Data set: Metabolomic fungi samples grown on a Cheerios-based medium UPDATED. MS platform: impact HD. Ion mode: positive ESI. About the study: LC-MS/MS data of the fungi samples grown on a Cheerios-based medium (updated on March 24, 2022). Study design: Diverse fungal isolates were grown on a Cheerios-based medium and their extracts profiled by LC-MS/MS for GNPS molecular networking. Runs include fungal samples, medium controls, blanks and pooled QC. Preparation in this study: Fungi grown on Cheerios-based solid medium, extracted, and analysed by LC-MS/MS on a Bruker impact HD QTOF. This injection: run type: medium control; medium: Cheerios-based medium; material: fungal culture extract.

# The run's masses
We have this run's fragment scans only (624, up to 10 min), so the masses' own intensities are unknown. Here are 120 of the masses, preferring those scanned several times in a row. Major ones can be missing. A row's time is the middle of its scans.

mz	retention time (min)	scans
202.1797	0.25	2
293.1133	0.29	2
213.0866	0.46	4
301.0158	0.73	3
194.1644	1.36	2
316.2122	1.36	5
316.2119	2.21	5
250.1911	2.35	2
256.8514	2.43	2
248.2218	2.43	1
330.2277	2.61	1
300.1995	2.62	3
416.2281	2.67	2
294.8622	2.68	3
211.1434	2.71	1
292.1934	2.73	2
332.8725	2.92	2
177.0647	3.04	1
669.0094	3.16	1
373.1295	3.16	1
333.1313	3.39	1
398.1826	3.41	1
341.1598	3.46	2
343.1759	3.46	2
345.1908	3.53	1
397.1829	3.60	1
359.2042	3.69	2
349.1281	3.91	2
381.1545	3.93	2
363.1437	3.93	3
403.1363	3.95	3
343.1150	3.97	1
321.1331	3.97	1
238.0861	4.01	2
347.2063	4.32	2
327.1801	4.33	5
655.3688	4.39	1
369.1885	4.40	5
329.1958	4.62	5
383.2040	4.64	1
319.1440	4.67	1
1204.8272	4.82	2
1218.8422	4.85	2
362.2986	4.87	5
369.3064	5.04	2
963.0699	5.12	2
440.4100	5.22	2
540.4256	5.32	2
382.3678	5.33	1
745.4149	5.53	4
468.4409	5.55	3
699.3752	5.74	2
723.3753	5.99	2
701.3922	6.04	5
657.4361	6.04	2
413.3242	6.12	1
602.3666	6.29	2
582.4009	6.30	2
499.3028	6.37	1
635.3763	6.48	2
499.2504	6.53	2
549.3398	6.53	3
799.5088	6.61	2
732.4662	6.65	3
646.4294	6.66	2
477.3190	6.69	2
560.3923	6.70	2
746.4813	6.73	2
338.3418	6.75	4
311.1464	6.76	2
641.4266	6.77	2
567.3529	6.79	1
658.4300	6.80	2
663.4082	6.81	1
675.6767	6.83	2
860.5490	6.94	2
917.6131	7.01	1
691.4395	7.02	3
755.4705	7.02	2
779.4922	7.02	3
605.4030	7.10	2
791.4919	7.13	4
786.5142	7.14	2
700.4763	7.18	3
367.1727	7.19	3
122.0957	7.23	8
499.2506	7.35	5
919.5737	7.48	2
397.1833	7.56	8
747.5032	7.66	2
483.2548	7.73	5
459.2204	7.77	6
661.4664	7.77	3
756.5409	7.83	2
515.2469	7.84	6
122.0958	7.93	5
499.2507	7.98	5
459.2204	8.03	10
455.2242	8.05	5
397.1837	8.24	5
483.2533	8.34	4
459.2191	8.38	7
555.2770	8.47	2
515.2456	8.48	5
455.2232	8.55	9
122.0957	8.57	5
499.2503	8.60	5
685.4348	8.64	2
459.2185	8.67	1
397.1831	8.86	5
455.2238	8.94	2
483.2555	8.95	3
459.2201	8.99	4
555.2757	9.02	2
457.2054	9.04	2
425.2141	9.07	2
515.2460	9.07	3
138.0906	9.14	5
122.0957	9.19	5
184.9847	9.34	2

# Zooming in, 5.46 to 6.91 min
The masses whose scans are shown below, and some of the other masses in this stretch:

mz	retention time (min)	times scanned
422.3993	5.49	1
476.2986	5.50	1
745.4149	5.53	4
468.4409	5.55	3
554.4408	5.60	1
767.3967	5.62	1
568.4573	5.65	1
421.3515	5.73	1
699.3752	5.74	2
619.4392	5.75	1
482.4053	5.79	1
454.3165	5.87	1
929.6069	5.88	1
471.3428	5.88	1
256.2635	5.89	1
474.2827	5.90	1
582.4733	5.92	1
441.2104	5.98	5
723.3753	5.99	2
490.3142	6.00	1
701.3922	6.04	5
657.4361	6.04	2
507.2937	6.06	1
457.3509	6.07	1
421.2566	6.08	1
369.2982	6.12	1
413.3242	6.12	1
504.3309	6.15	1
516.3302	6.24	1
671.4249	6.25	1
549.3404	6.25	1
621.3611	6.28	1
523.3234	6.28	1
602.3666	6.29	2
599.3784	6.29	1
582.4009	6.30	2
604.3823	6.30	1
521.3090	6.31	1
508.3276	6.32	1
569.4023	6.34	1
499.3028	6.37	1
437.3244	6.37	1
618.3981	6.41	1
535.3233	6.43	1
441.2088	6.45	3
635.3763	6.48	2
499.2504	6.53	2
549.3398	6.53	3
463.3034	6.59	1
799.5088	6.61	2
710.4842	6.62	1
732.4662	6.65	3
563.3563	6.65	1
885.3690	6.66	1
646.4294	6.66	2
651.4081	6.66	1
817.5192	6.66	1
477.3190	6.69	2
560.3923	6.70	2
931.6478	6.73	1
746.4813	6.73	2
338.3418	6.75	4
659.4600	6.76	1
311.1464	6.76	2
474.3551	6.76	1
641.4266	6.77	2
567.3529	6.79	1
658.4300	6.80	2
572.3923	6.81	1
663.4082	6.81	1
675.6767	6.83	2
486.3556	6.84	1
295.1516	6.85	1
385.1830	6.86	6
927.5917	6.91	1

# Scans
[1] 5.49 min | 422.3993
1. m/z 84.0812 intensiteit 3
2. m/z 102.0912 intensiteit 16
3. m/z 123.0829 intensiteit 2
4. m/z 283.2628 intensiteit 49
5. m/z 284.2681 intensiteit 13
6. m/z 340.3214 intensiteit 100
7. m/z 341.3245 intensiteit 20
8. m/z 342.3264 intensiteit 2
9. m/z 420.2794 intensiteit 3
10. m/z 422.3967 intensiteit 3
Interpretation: Composition C27H52NO2+; not identified further. (p = 0.96).
Assigned peaks: m/z 102.0912 C5H12NO+ | m/z 283.2628 C18H35O2+ (loss of C9H17N) | m/z 340.3214 C21H42NO2+ (loss of C6H10) | m/z 422.3967 C27H52NO2+ precursor

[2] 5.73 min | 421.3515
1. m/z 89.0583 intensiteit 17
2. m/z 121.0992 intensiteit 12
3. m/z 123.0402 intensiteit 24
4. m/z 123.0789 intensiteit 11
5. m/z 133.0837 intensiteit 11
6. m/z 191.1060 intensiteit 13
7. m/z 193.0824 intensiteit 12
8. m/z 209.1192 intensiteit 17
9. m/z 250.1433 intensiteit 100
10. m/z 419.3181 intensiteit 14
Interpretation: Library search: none. No formula scored well.

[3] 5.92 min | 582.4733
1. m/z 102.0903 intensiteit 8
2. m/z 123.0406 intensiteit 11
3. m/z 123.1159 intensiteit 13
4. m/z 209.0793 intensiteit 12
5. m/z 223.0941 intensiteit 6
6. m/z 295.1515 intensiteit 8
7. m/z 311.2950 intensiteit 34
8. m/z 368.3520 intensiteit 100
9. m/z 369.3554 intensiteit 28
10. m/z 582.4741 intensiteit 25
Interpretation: Best ion formula, uncertain: C34H64NO6+. (p = 0.53).
Assigned peaks: m/z 102.0903 C5H12NO+ | m/z 123.1159 C9H15+ | m/z 295.1515 C16H23O5+ | m/z 311.2950 C20H39O2+ | m/z 368.3520 C23H46NO2+ | m/z 582.4741 C34H64NO6+ precursor

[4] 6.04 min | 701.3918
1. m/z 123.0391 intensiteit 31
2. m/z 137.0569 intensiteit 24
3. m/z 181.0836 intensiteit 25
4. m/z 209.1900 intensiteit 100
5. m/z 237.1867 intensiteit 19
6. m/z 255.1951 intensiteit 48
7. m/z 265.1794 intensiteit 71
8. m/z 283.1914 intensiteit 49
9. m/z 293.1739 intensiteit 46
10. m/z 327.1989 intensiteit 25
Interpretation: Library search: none. Ranked ion formulas (unconfirmed): C38H52F3N4O5+, score 0.19.

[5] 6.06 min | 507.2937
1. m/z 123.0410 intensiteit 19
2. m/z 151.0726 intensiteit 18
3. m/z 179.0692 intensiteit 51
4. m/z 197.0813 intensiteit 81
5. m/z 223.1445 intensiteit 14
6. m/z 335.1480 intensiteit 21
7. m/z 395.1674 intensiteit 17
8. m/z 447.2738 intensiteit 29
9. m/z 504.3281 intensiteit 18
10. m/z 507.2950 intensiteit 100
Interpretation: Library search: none. No formula scored well.

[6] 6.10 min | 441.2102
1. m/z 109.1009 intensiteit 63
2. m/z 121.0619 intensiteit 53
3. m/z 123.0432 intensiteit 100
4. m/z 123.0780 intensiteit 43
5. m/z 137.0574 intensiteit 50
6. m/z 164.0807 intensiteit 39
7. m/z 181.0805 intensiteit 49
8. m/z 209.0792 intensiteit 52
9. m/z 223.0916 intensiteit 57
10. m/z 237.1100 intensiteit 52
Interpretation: Best ion formula, uncertain: C20H34NaO9+. A better scan would help confirm this. (p = 0.80).
Assigned peaks: m/z 109.1009 C8H13+ | m/z 121.0619 C6H10NaO+ | m/z 123.0780 C6H12NaO+

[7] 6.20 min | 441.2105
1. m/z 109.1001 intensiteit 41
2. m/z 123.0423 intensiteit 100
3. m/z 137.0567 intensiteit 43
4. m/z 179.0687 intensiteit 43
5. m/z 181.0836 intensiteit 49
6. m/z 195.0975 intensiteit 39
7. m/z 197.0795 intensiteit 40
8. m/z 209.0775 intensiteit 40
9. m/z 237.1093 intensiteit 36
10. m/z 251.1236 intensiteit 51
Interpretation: Best ion formula, uncertain: C22H33O9+. Some main peaks are unassigned, so the spectrum may be mixed.

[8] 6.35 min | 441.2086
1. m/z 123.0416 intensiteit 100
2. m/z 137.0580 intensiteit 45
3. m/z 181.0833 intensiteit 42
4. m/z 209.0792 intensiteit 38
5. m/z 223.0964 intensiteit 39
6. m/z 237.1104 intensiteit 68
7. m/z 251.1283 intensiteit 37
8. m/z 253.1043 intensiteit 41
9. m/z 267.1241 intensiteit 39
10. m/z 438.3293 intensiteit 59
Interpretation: Likely formula C20H34O9 ([M+Na]+, ion C20H34NaO9+). A better scan would help confirm this. (p = 0.81).
Assigned peaks: m/z 223.0964 C12H15O4+ | m/z 237.1104 C13H17O4+ | m/z 251.1283 C14H19O4+ | m/z 253.1043 C11H18NaO5+ (loss of C9H16O4)

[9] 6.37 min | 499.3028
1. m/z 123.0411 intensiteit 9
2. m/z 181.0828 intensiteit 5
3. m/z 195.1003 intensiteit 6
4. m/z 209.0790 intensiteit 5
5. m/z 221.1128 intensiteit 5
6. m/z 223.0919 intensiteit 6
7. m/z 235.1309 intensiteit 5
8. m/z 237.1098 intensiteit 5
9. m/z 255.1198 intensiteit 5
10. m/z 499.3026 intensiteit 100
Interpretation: Best ion formula, uncertain: C28H44NaO6+. A better scan would help confirm this. (p = 0.71).
Assigned peaks: m/z 195.1003 C11H15O3+ | m/z 221.1128 C11H18NaO3+ | m/z 223.0919 C10H16NaO4+ | m/z 237.1098 C11H18NaO4+ | m/z 255.1198 C11H20NaO5+ | m/z 499.3026 C28H44NaO6+ precursor

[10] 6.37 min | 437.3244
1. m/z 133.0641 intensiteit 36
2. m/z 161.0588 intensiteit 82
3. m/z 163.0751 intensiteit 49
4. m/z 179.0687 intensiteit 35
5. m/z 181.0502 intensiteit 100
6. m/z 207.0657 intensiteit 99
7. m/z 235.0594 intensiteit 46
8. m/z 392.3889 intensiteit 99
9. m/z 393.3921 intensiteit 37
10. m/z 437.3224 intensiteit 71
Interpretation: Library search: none. No formula scored well.

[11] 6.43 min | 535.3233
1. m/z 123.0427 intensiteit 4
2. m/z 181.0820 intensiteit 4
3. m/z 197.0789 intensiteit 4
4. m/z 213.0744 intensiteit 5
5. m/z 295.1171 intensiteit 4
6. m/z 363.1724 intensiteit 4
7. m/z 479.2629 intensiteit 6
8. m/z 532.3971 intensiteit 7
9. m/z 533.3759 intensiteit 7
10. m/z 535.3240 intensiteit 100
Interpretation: Best ion formula, uncertain: C28H48NaO8+. This ion alone may not settle the call. (p = 0.71).
Assigned peaks: m/z 197.0789 C10H13O4+ | m/z 213.0744 C10H13O5+ | m/z 295.1171 C15H19O6+ | m/z 535.3240 C28H48NaO8+ precursor

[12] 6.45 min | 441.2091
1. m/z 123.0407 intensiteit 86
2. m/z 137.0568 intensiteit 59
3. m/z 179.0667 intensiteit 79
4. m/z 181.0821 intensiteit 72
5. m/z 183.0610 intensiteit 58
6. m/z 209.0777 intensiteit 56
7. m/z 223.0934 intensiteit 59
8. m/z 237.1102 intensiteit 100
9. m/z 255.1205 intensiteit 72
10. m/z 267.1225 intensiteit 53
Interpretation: Likely formula C20H34O9 ([M+Na]+, ion C20H34NaO9+). A better scan would help confirm this. (p = 0.81).
Assigned peaks: m/z 179.0667 C8H12NaO3+ | m/z 223.0934 C10H16NaO4+ | m/z 267.1225 C14H19O5+

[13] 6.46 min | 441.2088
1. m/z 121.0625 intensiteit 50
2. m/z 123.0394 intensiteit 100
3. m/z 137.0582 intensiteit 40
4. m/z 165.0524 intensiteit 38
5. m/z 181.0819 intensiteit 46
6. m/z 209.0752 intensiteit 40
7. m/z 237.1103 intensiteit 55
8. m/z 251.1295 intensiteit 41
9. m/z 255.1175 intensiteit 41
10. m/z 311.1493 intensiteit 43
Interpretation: Likely formula C20H34O9 ([M+Na]+, ion C20H34NaO9+). A better scan would help confirm this. (p = 0.81).
Assigned peaks: m/z 121.0625 C6H10NaO+ | m/z 165.0524 C7H10NaO3+ | m/z 311.1493 C16H23O6+

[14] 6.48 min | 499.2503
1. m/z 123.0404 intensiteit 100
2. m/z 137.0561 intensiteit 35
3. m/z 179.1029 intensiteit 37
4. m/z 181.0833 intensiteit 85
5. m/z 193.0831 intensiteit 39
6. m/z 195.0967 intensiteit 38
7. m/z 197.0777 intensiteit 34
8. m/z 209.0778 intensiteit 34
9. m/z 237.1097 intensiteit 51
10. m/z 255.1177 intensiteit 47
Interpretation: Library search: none. No formula scored well.

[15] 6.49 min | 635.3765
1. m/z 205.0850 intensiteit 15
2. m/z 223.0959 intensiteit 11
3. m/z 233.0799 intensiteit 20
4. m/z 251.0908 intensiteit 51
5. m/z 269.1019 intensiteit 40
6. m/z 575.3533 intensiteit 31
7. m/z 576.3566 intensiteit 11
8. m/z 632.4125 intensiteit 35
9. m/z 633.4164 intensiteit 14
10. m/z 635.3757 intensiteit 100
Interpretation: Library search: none. No formula scored well. Losses from the precursor: C2H4O2 to 575.3533.

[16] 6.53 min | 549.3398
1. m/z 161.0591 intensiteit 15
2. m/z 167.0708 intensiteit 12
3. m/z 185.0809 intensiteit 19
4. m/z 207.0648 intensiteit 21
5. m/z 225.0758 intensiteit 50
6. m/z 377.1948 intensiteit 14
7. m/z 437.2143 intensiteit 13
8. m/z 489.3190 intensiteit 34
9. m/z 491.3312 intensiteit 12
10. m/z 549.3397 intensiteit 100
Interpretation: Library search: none. No formula scored well. Losses from the precursor: C2H4O2 to 489.3190.

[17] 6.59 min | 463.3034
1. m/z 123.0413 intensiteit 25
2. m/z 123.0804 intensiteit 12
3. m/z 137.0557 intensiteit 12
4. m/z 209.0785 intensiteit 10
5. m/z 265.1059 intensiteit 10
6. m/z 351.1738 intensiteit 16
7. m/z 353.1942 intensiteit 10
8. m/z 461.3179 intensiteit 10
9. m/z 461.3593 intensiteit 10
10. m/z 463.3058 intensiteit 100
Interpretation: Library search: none. No formula scored well. Low-mass fragments fit 123.0804 C8H11O+.

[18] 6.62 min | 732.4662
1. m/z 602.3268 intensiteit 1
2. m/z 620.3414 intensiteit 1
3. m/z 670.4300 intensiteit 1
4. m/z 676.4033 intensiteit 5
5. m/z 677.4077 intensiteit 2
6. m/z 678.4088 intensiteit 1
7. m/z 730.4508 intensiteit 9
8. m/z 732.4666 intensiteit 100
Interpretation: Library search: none. Ranked ion formulas (unconfirmed): C41H66NO10+, score 0.23. Losses from the precursor: C4H8 to 676.4033.

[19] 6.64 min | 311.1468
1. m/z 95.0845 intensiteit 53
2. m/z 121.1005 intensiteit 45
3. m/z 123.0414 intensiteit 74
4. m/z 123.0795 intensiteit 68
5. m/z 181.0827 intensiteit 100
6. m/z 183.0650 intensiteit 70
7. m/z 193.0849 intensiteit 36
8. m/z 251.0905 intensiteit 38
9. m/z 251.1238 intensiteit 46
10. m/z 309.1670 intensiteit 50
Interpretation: Best ion formula, uncertain: C14H24NaO6+. (p = 0.52).
Assigned peaks: m/z 95.0845 C7H11+ | m/z 121.1005 C9H13+ (loss of C5H11NaO6) | m/z 123.0795 C8H11O+ (loss of C6H13NaO5) | m/z 183.0650 C9H11O4+ | m/z 193.0849 C11H13O3+ | m/z 251.1238 C12H20NaO4+ (loss of C2H4O2)

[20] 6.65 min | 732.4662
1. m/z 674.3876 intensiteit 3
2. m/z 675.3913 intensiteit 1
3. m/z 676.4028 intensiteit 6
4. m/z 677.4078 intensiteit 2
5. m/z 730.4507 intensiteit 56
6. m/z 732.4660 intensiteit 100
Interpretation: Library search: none. Ranked ion formulas (unconfirmed): C41H66NO10+, score 0.22; C34H71NO13P+, score 0.12. Losses from the precursor: C4H8 to 676.4028.

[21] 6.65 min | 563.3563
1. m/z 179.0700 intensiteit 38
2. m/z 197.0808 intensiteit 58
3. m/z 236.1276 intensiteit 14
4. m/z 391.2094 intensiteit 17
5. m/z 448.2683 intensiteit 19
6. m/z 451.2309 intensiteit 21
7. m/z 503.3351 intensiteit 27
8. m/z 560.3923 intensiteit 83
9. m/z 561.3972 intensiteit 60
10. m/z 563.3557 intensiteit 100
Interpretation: Best ion formula, uncertain: C30H52NaO8+. (p = 0.71).
Assigned peaks: m/z 179.0700 C10H11O3+ | m/z 197.0808 C10H13O4+ | m/z 391.2094 C20H32NaO6+ (loss of C10H20O2) | m/z 451.2309 C22H36NaO8+ (loss of C8H16) | m/z 563.3557 C30H52NaO8+ precursor

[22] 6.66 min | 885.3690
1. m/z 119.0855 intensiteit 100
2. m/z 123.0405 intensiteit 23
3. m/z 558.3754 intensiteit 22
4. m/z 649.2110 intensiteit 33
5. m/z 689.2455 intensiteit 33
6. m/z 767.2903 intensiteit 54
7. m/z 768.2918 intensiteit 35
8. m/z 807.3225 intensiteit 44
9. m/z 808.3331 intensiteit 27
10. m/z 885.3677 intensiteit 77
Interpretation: Best ion formula, uncertain: C53H59O8P2+. (p = 0.68).
Assigned peaks: m/z 119.0855 C9H11+ | m/z 689.2455 C45H38O5P+ | m/z 807.3225 C47H53O8P2+ (loss of C6H6) | m/z 885.3677 C53H59O8P2+ precursor
Possible structures for C53H58O8P2 [M+H]+ (probability): CC(C)(c1ccccc1)c1ccc(OP2(=O)OCC3(CO2)COP(=O)(Oc2ccc(C(C)(C)c4ccccc4)cc2C(C)(C)c2ccccc2)OC3)c(C(C)(C)c2ccccc2)c1 (0.54) | none of these (0.46)

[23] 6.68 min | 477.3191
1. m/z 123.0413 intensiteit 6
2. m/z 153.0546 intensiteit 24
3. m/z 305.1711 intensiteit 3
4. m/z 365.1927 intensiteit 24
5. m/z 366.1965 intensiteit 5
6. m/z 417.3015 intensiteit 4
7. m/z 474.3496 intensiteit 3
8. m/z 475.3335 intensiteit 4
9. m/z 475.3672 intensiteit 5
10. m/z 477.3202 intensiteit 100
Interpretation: Likely formula C26H46O6 ([M+Na]+, ion C26H46NaO6+). A better scan would help confirm this. (p = 0.84).
Assigned peaks: m/z 153.0546 C8H9O3+ | m/z 305.1711 C16H26NaO4+ (loss of C10H20O2) | m/z 365.1927 C18H30NaO6+ (loss of C8H16) | m/z 477.3202 C26H46NaO6+ precursor

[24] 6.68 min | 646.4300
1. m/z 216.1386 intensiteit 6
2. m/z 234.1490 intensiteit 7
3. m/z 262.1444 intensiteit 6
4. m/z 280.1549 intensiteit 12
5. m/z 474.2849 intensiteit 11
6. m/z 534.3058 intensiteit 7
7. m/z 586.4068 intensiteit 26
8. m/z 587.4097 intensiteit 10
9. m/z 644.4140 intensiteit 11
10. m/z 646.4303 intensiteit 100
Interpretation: Best ion formula, uncertain: C35H61NNaO8+. (p = 0.69).
Assigned peaks: m/z 216.1386 C14H18NO+ | m/z 234.1490 C14H20NO2+ | m/z 280.1549 C15H22NO4+ | m/z 586.4068 C33H57NNaO6+ (loss of C2H4O2) | m/z 646.4303 C35H61NNaO8+ precursor

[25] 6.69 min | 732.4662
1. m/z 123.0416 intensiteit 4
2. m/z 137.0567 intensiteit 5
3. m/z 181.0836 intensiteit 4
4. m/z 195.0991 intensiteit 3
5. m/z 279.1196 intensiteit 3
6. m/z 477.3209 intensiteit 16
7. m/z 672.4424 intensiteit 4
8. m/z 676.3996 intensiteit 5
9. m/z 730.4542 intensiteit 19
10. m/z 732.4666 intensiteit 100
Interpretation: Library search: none. No formula scored well. Losses from the precursor: C4H8 to 676.3996, C2H4O2 to 672.4424.

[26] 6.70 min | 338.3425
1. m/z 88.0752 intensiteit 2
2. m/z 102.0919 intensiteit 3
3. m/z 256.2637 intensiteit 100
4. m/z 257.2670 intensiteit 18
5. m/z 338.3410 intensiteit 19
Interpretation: [M+H]+ of C22H43NO; probably N-cyclohexylhexadecanamide, CCCCCCCCCCCCCCCC(=O)NC1CCCCC1 or a near isomer. (p = 0.75). Class: Fatty Acyls.
Assigned peaks: m/z 256.2637 C16H34NO+ (loss of C6H10) | m/z 338.3410 C22H44NO+ precursor

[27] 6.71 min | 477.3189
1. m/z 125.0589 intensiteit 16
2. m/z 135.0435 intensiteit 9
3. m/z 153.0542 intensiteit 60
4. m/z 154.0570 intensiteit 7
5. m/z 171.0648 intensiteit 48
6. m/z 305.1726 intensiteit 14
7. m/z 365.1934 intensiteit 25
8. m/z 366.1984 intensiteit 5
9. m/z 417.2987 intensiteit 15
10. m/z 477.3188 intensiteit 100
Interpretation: Likely formula C26H46O6 ([M+Na]+, ion C26H46NaO6+). (p = 0.90).
Assigned peaks: m/z 125.0589 C7H9O2+ | m/z 135.0435 C8H7O2+ | m/z 153.0542 C8H9O3+ | m/z 171.0648 C8H11O4+ | m/z 305.1726 C16H26NaO4+ (loss of C10H20O2) | m/z 365.1934 C18H30NaO6+ (loss of C8H16) | m/z 417.2987 C26H41O4+ | m/z 477.3188 C26H46NaO6+ precursor
Possible structures for C26H46O6 [M+Na]+ (probability): CCCCC(CC)COC(=O)C1CCC(OC(C)=O)CC1C(=O)OCC(CC)CCCC (in silico) (0.06) | CCCCC(CC)COC(=O)C1CC(OC(C)=O)CC(C(=O)OCC(CC)CCCC)C1 (in silico) (0.04) | none of these (0.90)

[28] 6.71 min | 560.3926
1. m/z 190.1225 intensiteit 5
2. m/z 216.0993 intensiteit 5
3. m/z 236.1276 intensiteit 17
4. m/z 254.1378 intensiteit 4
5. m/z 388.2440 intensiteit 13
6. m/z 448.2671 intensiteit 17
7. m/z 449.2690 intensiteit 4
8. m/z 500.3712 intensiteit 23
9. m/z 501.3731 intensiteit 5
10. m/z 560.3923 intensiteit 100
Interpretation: Best ion formula, uncertain: C31H55NNaO6+. A better scan would help confirm this. (p = 0.72).
Assigned peaks: m/z 190.1225 C12H16NO+ | m/z 216.0993 C11H15NNaO2+ | m/z 236.1276 C13H18NO3+ | m/z 254.1378 C13H20NO4+ | m/z 388.2440 C21H35NNaO4+ (loss of C10H20O2) | m/z 448.2671 C23H39NNaO6+ (loss of C8H16) | m/z 560.3923 C31H55NNaO6+ precursor

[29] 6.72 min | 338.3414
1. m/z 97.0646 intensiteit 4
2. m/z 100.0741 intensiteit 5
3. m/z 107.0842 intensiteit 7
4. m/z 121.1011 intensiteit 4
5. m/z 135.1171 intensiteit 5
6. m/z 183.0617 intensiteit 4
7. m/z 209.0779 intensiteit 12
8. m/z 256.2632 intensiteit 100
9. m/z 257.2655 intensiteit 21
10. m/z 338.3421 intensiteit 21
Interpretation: Likely formula C22H43NO ([M+H]+, ion C22H44NO+). (p = 0.80). Class: Fatty Acyls.
Assigned peaks: m/z 97.0646 C6H9O+ | m/z 107.0842 C8H11+ | m/z 121.1011 C9H13+ | m/z 135.1171 C10H15+ | m/z 256.2632 C16H34NO+ (loss of C6H10) | m/z 338.3421 C22H44NO+ precursor
Possible structures for C22H43NO [M+H]+ (probability): N-cyclohexylhexadecanamide, CCCCCCCCCCCCCCCC(=O)NC1CCCCC1 (0.41) | none of these (0.59)

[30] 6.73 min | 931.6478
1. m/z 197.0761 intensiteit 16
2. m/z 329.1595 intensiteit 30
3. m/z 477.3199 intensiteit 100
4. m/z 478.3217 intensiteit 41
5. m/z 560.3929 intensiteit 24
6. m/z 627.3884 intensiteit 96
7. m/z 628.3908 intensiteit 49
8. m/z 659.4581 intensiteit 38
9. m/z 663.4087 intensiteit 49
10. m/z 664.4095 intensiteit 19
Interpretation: Appears at about the same time as scan 23, and together they fit one molecule, C26H46O6, as [M+Na]+ there and [2M+Na]+ here. So this ion is probably C52H92NaO12+.
Assigned peaks: m/z 329.1595 C16H25O7+ | m/z 477.3199 C28H45O6+ | m/z 628.3908 C35H57NaO8+•

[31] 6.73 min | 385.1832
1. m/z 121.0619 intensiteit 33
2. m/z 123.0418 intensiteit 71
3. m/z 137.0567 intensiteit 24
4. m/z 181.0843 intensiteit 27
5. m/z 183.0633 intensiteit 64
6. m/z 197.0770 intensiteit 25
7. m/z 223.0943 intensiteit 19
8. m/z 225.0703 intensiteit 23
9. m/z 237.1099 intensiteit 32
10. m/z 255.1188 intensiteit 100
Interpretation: Best ion formula, uncertain: C17H30NaO8+. (p = 0.60).
Assigned peaks: m/z 121.0619 C6H10NaO+ | m/z 197.0770 C8H14NaO4+ (loss of C9H16O4) | m/z 223.0943 C10H16NaO4+ (loss of C7H14O4) | m/z 237.1099 C11H18NaO4+ (loss of C6H12O4) | m/z 255.1188 C11H20NaO5+ (loss of C6H10O3)

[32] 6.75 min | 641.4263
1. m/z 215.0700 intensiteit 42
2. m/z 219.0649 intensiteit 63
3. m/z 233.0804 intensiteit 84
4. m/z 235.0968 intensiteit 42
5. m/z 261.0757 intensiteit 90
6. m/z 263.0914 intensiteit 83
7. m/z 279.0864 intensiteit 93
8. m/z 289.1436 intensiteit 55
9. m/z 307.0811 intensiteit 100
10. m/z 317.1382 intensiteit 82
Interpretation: Best ion formula, uncertain: C35H61O10+. This ion alone may not settle the call. (p = 0.53).
Assigned peaks: m/z 215.0700 C13H11O3+ | m/z 219.0649 C12H11O4+ | m/z 233.0804 C13H13O4+ | m/z 235.0968 C13H15O4+ | m/z 261.0757 C14H13O5+ | m/z 263.0914 C14H15O5+ | m/z 279.0864 C14H15O6+ | m/z 289.1436 C17H21O4+ | m/z 307.0811 C15H15O7+ | m/z 317.1382 C18H21O5+

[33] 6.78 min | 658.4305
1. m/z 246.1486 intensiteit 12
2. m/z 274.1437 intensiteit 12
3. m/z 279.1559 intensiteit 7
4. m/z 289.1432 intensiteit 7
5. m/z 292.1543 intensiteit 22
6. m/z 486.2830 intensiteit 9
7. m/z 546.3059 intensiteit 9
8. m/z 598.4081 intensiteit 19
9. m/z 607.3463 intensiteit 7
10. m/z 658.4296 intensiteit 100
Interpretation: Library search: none. No formula scored well. Losses from the precursor: C2H4O2 to 598.4081.

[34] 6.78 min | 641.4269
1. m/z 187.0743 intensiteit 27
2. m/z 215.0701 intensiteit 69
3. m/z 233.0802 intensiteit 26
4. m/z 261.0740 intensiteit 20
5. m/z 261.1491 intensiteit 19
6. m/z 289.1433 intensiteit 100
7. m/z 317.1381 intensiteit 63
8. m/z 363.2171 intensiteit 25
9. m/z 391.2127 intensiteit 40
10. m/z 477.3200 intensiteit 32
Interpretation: Best ion formula, uncertain: C35H61O10+. This ion alone may not settle the call. (p = 0.69).
Assigned peaks: m/z 187.0743 C12H11O2+ | m/z 215.0701 C13H11O3+ | m/z 233.0802 C13H13O4+ | m/z 261.0740 C14H13O5+ | m/z 261.1491 C16H21O3+ | m/z 289.1433 C17H21O4+ | m/z 317.1381 C18H21O5+ | m/z 363.2171 C21H31O5+ | m/z 477.3200 C28H45O6+ (loss of C7H16O4)

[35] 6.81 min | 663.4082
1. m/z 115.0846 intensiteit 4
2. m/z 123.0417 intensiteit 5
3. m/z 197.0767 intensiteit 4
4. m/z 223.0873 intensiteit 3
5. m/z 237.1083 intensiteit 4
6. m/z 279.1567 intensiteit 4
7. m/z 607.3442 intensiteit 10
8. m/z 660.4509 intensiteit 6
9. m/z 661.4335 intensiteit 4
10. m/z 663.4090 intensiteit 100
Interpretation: Likely formula C35H60O10 ([M+Na]+, ion C35H60NaO10+). A better scan would help confirm this. (p = 0.72).
Assigned peaks: m/z 197.0767 C8H14NaO4+ | m/z 237.1083 C11H18NaO4+ | m/z 607.3442 C31H52NaO10+ (loss of C4H8) | m/z 663.4090 C35H60NaO10+ precursor

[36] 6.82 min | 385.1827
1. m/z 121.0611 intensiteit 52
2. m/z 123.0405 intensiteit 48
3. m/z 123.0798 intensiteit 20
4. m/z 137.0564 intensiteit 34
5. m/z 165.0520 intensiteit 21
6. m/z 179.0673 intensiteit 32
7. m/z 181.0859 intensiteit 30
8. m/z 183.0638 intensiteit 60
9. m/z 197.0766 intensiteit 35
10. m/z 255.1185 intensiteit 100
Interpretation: Best ion formula, uncertain: C17H30NaO8+. (p = 0.60).
Assigned peaks: m/z 121.0611 C6H10NaO+ | m/z 123.0798 C8H11O+ | m/z 165.0520 C7H10NaO3+ | m/z 179.0673 C8H12NaO3+ | m/z 183.0638 C9H11O4+ | m/z 197.0766 C8H14NaO4+ (loss of C9H16O4) | m/z 255.1185 C11H20NaO5+ (loss of C6H10O3)

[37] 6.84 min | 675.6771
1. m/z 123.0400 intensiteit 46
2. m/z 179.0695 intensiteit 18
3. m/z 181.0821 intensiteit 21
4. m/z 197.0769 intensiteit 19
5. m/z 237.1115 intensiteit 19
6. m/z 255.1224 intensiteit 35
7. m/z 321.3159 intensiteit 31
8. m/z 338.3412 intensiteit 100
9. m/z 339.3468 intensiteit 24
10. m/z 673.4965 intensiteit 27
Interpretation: Elutes with scan 26, and the two masses fit one molecule, C22H43NO, as [M+H]+ there and [2M+H]+ here. The ion is then C44H87N2O2+.

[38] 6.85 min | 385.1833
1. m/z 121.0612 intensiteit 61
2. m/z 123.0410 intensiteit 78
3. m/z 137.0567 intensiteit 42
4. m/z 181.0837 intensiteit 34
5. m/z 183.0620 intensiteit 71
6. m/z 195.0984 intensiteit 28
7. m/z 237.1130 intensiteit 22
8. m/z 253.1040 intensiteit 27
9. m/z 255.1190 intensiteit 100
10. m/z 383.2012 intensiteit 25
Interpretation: Best ion formula, uncertain: C17H30NaO8+. (p = 0.60).
Assigned peaks: m/z 121.0612 C6H10NaO+ | m/z 183.0620 C7H12NaO4+ | m/z 195.0984 C9H16NaO3+ (loss of C8H14O5) | m/z 253.1040 C11H18NaO5+ (loss of C6H12O3) | m/z 255.1190 C11H20NaO5+ (loss of C6H10O3)

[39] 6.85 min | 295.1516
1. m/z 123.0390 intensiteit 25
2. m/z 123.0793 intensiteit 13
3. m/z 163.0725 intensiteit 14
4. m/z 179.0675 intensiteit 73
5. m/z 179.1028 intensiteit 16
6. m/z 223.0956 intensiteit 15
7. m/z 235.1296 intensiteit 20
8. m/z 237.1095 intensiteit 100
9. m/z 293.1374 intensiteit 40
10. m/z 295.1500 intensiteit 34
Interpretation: Best ion formula, uncertain: C14H24NaO5+. A better scan would help confirm this. (p = 0.76).
Assigned peaks: m/z 123.0793 C8H11O+ (loss of C6H13NaO4) | m/z 163.0725 C8H12NaO2+ (loss of C6H12O3) | m/z 179.0675 C8H12NaO3+ (loss of C6H12O2) | m/z 179.1028 C9H16NaO2+ (loss of C5H8O3) | m/z 235.1296 C12H20NaO3+ (loss of C2H4O2) | m/z 237.1095 C11H18NaO4+ (loss of C3H6O) | m/z 295.1500 C14H24NaO5+ precursor
Possible structures for C14H24O5 [M+Na]+ (probability): 1,2-bis[(4S)-2,2-dimethyl-1,3-dioxolan-4-yl]but-3-en-2-ol, C=CC(O)(CC1COC(C)(C)O1)C1COC(C)(C)O1 (0.12) | none of these (0.88)

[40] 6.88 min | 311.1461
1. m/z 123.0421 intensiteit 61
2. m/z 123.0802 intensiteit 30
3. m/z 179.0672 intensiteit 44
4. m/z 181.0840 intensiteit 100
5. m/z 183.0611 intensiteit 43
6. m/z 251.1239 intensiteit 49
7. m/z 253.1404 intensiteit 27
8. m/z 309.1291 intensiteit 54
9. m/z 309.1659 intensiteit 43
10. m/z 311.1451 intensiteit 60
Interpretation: Best ion formula, uncertain: C14H24NaO6+. A better scan would help confirm this. (p = 0.81).
Assigned peaks: m/z 123.0802 C8H11O+ (loss of C6H13NaO5) | m/z 179.0672 C8H12NaO3+ (loss of C6H12O3) | m/z 183.0611 C7H12NaO4+ (loss of C7H12O2) | m/z 251.1239 C12H20NaO4+ (loss of C2H4O2) | m/z 253.1404 C12H22NaO4+ (loss of C2H2O2) | m/z 311.1451 C14H24NaO6+ precursor

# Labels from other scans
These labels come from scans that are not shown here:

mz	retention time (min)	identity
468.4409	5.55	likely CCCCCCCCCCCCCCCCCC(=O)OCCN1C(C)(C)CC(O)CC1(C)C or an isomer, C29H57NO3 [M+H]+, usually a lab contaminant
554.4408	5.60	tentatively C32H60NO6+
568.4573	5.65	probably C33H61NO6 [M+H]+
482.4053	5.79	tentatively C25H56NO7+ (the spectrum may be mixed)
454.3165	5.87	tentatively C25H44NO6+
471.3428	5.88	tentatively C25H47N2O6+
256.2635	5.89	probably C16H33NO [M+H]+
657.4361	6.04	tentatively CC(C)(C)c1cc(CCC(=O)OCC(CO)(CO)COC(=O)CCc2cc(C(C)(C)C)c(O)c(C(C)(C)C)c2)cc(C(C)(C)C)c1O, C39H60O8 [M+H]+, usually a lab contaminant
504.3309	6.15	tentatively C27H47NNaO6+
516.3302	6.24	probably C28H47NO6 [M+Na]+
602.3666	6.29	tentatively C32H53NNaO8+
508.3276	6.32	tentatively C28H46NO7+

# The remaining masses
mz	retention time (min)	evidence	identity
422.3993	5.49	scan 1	C27H52NO2+
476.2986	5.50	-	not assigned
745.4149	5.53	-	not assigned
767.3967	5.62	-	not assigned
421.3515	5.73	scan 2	not assigned
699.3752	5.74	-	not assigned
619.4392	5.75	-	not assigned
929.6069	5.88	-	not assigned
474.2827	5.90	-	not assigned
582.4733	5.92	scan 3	tentatively C34H64NO6+
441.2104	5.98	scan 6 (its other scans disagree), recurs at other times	tentatively C20H34NaO9+ (perhaps background, or a peak's tail)
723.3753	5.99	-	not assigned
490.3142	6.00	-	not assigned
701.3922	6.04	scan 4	not assigned
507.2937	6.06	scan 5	not assigned
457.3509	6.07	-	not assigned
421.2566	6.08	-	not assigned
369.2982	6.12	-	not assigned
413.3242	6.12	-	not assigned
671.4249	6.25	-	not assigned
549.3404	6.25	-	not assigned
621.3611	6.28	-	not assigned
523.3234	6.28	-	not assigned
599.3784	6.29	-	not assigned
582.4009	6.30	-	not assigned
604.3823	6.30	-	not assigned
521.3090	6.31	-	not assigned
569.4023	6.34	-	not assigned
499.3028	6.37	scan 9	tentatively C28H44NaO6+
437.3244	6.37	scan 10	not assigned
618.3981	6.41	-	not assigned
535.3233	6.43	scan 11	tentatively C28H48NaO8+
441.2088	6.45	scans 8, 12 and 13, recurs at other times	probably C20H34O9 [M+Na]+ (perhaps background, or a peak's tail)
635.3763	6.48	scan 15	not assigned
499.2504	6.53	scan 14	not assigned
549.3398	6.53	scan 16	not assigned
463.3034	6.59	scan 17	not assigned
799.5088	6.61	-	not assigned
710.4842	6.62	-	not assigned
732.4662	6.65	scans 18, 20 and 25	not assigned
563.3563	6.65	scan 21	tentatively C30H52NaO8+
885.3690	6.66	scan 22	tentatively C53H59O8P2+
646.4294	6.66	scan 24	tentatively C35H61NNaO8+
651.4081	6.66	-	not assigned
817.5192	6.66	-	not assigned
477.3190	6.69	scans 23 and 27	probably C26H46O6 [M+Na]+
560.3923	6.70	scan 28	tentatively C31H55NNaO6+
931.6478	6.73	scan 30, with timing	probably [2M+Na]+ of the molecule that gives 477.3190 (C26H46O6)
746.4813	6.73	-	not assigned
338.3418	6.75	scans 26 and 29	likely N-cyclohexylhexadecanamide or an isomer, C22H43NO [M+H]+, usually a lab contaminant
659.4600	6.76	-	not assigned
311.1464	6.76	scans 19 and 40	tentatively C14H24NaO6+
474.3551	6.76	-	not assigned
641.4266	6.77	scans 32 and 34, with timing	probably [M+H]+ of the molecule that gives 663.4082 (C35H60O10)
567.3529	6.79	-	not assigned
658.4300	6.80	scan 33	not assigned
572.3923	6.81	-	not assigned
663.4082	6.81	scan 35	probably C35H60O10 [M+Na]+
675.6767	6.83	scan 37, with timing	probably [2M+H]+ of the molecule that gives 338.3418 (likely N-cyclohexylhexadecanamide or an isomer), usually a lab contaminant
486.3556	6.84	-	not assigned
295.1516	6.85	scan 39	tentatively C14H24NaO5+
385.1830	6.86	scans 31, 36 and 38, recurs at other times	tentatively C17H30NaO8+ (perhaps background, or a peak's tail)
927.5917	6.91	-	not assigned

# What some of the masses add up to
- At 6.69 min, 2 masses probably come from one molecule, C26H46O6: 477.3190 [M+Na]+ and 931.6478 [2M+Na]+.
- At 6.75 min, 2 masses probably come from one molecule, likely N-cyclohexylhexadecanamide or an isomer (C22H43NO), usually a lab contaminant: 338.3418 [M+H]+ and 675.6767 [2M+H]+.
- At 6.81 min, 2 masses probably come from one molecule, C35H60O10: 663.4082 [M+Na]+ and 641.4266 [M+H]+.